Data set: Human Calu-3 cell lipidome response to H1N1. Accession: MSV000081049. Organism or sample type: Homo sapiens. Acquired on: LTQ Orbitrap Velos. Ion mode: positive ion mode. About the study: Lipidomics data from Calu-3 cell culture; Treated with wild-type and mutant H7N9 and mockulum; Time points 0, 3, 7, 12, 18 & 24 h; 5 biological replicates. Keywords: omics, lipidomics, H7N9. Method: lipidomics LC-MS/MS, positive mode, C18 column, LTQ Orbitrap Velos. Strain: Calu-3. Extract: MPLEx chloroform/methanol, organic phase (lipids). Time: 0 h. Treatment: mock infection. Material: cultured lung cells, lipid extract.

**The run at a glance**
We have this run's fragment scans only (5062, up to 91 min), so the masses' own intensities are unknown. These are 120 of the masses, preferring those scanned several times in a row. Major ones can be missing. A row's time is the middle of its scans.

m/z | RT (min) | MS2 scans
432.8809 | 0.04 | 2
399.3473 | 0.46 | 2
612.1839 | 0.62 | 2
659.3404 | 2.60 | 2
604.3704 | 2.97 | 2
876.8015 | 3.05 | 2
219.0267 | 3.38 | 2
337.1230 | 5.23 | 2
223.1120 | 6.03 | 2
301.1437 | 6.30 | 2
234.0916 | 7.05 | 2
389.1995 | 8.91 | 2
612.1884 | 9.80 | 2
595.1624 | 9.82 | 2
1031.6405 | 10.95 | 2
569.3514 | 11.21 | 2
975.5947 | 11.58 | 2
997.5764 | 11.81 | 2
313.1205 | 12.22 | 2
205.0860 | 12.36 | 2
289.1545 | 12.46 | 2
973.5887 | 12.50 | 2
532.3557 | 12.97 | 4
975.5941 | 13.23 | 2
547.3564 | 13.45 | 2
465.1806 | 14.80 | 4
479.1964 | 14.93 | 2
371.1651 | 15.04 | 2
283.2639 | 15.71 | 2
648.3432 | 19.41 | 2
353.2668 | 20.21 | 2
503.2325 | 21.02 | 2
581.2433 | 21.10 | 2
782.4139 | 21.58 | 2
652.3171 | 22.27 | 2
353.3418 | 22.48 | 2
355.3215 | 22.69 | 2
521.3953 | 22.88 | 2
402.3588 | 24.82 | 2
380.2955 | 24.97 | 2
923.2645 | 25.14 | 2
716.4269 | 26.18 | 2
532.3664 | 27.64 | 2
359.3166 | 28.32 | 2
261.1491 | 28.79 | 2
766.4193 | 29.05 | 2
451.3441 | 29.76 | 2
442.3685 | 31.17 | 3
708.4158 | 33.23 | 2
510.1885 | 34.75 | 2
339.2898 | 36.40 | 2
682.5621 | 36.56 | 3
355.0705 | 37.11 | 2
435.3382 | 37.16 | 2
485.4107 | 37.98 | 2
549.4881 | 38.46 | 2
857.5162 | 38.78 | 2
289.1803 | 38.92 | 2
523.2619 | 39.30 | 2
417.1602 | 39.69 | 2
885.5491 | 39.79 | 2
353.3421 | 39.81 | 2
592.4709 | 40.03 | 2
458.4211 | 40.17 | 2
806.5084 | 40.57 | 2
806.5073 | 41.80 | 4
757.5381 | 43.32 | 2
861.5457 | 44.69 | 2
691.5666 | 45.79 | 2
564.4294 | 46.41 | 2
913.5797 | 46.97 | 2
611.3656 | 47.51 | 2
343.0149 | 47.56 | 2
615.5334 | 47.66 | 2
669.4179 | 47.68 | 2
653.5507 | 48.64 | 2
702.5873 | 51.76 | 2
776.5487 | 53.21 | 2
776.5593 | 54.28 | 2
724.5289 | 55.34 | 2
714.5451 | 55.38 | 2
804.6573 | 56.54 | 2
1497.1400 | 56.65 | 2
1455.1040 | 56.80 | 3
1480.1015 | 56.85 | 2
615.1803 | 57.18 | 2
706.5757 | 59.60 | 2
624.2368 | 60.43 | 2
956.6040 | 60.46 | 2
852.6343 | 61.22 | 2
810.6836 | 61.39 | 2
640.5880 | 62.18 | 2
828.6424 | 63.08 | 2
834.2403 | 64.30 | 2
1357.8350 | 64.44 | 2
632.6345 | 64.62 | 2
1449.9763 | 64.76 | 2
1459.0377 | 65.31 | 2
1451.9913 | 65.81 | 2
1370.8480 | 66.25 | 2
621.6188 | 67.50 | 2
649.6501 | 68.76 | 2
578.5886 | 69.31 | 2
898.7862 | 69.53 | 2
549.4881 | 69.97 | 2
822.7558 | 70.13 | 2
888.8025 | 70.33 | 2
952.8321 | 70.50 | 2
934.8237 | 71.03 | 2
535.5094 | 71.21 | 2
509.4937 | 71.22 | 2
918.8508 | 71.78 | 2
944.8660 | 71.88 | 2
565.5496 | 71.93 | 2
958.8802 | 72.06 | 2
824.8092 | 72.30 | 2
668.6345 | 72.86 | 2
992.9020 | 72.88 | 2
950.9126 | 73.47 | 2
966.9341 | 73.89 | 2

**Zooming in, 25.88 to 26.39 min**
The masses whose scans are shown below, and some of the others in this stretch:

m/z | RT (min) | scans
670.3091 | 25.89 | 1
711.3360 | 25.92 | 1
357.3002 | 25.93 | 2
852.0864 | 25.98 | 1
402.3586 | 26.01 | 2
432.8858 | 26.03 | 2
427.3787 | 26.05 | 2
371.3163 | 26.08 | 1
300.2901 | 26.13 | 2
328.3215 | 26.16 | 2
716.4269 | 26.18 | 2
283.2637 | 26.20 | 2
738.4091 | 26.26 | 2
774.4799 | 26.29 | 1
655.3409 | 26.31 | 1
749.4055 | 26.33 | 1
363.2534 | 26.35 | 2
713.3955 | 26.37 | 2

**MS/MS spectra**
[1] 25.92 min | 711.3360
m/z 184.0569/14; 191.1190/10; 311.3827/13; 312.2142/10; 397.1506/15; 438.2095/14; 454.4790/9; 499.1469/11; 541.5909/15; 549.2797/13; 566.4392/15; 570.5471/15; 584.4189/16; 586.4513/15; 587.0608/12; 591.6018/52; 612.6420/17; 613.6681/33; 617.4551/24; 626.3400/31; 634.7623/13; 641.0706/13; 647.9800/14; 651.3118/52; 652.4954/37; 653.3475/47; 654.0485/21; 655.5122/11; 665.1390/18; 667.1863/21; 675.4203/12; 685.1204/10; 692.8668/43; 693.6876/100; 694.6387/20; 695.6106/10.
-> Ion formula probably C37H52NaO12+.

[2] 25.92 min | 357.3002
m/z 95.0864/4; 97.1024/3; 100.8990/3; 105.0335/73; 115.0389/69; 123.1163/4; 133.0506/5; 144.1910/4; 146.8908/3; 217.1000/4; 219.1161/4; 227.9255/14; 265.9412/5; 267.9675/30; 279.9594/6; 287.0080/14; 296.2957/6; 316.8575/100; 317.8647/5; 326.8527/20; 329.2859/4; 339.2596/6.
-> Ion formula probably C21H41O4+.

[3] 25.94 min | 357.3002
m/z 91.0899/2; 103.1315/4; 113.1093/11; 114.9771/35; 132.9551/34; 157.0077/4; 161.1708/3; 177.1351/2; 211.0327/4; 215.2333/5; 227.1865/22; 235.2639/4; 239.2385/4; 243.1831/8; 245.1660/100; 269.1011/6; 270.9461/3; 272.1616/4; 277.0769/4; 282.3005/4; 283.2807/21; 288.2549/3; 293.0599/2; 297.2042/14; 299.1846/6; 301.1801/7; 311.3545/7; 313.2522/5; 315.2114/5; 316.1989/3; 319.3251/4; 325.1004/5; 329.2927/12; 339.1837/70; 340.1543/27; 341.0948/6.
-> The ion is C21H41O4+. A better scan would help confirm this. Much of the strong signal is not assigned to this ion.

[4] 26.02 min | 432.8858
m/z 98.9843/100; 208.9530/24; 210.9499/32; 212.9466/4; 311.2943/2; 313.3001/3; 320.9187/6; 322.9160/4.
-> Reads as inorganic or metal-containing ion. (p = 0.80)

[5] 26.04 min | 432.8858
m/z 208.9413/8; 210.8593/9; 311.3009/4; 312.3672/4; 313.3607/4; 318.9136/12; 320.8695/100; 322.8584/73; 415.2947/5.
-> Reads as inorganic or metal-containing ion. A better scan would help confirm this. (p = 0.78)

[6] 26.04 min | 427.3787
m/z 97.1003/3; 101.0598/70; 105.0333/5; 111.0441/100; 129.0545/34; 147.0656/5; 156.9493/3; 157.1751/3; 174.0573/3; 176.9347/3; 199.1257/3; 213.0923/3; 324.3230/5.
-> Likely formula C26H50O4 ([M+H]+, ion C26H51O4+). (p = 0.98). Class: Fatty Acyls.
Chance of each structure for C26H50O4 [M+H]+: bis(8-methylnonyl) hexanedioate, CC(C)CCCCCCCOC(=O)CCCCC(=O)OCCCCCCCC(C)C 0.21 | didecyl hexanedioate, CCCCCCCCCCOC(=O)CCCCC(=O)OCCCCCCCCCC 0.08 | bis(5-methyl-2-propan-2-ylhexyl) hexanedioate, CC(C)CCC(COC(=O)CCCCC(=O)OCC(CCC(C)C)C(C)C)C(C)C 0.03 | none of these 0.68
Peak assignments: m/z 101.0598 C5H9O2+ | m/z 105.0333 C7H5O+ | m/z 111.0441 C6H7O2+ | m/z 129.0545 C6H9O3+ | m/z 147.0656 C6H11O4+

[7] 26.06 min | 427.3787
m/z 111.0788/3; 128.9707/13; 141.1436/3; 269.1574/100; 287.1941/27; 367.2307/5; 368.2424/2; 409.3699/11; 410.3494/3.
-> Ion formula probably C26H51O4+. Much of the strong signal is not assigned to this ion.

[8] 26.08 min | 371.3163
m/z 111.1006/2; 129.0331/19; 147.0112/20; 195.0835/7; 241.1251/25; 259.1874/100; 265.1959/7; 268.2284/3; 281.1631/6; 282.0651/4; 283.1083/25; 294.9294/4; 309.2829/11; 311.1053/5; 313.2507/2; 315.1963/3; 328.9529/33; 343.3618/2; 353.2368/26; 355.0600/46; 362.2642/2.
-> Ion formula probably C22H43O4+. Much of the strong signal is not assigned to this ion.

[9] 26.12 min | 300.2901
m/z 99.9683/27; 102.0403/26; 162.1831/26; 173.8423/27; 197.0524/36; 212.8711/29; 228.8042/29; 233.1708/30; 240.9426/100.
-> The ion is C18H38NO2+.

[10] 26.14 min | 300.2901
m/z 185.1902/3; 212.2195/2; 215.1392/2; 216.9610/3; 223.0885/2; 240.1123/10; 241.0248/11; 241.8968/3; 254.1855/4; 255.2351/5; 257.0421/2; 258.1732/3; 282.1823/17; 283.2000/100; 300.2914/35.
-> The ion is C18H38NO2+.

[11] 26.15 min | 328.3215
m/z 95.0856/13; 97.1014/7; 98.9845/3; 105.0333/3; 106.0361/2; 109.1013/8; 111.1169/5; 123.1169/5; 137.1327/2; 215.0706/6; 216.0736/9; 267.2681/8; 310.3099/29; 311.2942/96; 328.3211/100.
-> [M+H]+ of C20H41NO2; a weak lead is NAE 18:0, CCCCCCCCCCCCCCCCCC(=O)NCCO or something close to it. (p = 0.70). Class: Organonitrogen compounds.
Peak assignments: m/z 95.0856 C7H11+ | m/z 97.1014 C7H13+ | m/z 109.1013 C8H13+ | m/z 111.1169 C8H15+ | m/z 123.1169 C9H15+ | m/z 267.2681 C18H35O+ loss of C2H7NO | m/z 310.3099 C20H40NO+ loss of H2O | m/z 311.2942 C20H39O2+ loss of NH3 | m/z 328.3211 precursor

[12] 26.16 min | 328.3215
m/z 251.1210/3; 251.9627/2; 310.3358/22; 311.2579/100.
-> The ion is C20H42NO2+. Much of the strong signal is not assigned to this ion.

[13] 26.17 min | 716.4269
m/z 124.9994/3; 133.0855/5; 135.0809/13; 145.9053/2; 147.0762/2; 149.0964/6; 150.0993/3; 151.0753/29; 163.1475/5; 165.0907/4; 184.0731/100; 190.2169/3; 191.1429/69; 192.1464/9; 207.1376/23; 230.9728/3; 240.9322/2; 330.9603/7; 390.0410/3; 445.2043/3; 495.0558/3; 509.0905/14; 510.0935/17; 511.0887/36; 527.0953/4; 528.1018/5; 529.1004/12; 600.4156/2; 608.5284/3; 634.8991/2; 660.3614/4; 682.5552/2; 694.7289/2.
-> Level 3: PC 32:9 | C40H62NO8P | [M+H]+. Sum composition; the individual chains are not resolved.
Peak assignments: m/z 135.0809 C9H11O+ | m/z 149.0964 C10H13O+ | m/z 151.0753 C9H11O2+ | m/z 163.1475 C12H19+ | m/z 184.0731 C5H15NO4P+ | m/z 191.1429 C13H19O+ | m/z 207.1376 C13H19O2+

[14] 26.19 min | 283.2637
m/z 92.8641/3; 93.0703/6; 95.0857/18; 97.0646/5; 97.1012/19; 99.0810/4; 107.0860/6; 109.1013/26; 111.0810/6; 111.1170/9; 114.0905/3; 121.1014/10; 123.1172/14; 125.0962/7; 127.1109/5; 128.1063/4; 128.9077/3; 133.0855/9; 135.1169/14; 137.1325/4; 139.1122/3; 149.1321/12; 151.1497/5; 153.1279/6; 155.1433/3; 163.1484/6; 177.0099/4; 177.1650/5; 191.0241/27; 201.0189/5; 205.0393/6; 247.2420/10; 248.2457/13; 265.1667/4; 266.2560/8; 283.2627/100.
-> The ion is C18H35O2+. (p = 0.99).
Peak assignments: m/z 93.0703 C7H9+ | m/z 95.0857 C7H11+ | m/z 97.0646 C6H9O+ | m/z 97.1012 C7H13+ | m/z 99.0810 C6H11O+ | m/z 107.0860 C8H11+ | m/z 109.1013 C8H13+ | m/z 111.0810 C7H11O+ | m/z 111.1170 C8H15+ | m/z 121.1014 C9H13+ | m/z 123.1172 C9H15+ | m/z 125.0962 C8H13O+ | m/z 127.1109 C8H15O+ | m/z 135.1169 C10H15+ | m/z 137.1325 C10H17+ | m/z 139.1122 C9H15O+ | m/z 149.1321 C11H17+ | m/z 153.1279 C10H17O+ | m/z 155.1433 C10H19O+ | m/z 247.2420 C18H31+ loss of 2 H2O | m/z 283.2627 precursor

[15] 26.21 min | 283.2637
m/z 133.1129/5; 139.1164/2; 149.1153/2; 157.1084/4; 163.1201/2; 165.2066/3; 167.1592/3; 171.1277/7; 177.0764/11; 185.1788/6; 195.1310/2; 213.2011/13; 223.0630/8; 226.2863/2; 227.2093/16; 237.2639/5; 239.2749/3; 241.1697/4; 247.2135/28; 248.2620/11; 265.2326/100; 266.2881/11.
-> Ion formula probably C18H35O2+. Much of the strong signal is not assigned to this ion.

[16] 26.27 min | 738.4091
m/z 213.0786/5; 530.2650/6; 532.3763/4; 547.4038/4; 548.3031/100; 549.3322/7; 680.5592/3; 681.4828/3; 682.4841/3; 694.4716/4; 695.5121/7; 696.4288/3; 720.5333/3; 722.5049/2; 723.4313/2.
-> Elutes with scan 13, and together they fit one molecule, C40H62NO8P, as [M+H]+ there and [M+Na]+ here. Going by this scan only: Candidate ion formulas, none certain: C35H64NO13S+ 0.23. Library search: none.

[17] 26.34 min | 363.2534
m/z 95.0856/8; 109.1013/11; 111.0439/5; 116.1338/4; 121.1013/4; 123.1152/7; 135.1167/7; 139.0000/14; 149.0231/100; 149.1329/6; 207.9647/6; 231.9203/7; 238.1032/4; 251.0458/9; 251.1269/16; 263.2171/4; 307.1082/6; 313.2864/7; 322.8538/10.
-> [M+H]+ of C22H34O4; a weak lead is Diheptyl phthalate, CCCCCCCOC(=O)c1ccccc1C(=O)OCCCCCCC or something close to it. (p = 0.51).
Peak assignments: m/z 95.0856 C7H11+ | m/z 109.1013 C8H13+ | m/z 111.0439 C6H7O2+ | m/z 121.1013 C9H13+ | m/z 135.1167 C10H15+ | m/z 149.0231 C8H5O3+ | m/z 149.1329 C11H17+ | m/z 251.1269 C14H19O4+

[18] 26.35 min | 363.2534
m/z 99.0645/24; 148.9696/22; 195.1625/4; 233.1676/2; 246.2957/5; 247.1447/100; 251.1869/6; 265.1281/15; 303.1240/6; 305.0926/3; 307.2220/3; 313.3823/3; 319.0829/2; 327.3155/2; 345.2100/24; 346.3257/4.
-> The ion is C22H35O4+. A better scan would help confirm this. Much of the strong signal is not assigned to this ion.

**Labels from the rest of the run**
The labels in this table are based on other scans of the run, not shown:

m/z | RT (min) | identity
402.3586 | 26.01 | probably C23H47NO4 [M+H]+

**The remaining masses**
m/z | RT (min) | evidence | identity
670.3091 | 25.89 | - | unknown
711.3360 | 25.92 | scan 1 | tentatively C37H52NaO12+
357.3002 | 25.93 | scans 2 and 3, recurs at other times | tentatively C21H41O4+ (perhaps background, or a peak's tail)
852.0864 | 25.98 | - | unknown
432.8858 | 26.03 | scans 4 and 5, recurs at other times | probably an inorganic or metal-containing ion (perhaps background, or a peak's tail)
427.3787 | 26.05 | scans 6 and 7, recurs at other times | probably C26H50O4 [M+H]+ (perhaps background, or a peak's tail)
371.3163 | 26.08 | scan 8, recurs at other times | tentatively C22H43O4+ (the spectrum may be mixed) (perhaps background, or a peak's tail)
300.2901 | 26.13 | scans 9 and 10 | probably C18H38NO2+
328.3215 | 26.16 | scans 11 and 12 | tentatively NAE 18:0 or an isomer, C20H41NO2 [M+H]+
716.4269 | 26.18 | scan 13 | PC 32:9, C40H62NO8P [M+H]+
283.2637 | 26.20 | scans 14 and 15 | C18H35O2+
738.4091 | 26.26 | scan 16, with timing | probably [M+Na]+ of the molecule that gives 716.4269 (PC 32:9)
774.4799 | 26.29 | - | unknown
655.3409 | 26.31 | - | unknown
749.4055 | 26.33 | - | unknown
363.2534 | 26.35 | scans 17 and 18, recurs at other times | tentatively Diheptyl phthalate or an isomer, C22H34O4 [M+H]+, usually a lab contaminant (perhaps background, or a peak's tail)
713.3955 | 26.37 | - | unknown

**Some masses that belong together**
- At 26.18 min, 2 masses probably come from one molecule, PC 32:9 (C40H62NO8P): 716.4269 [M+H]+ and 738.4091 [M+Na]+.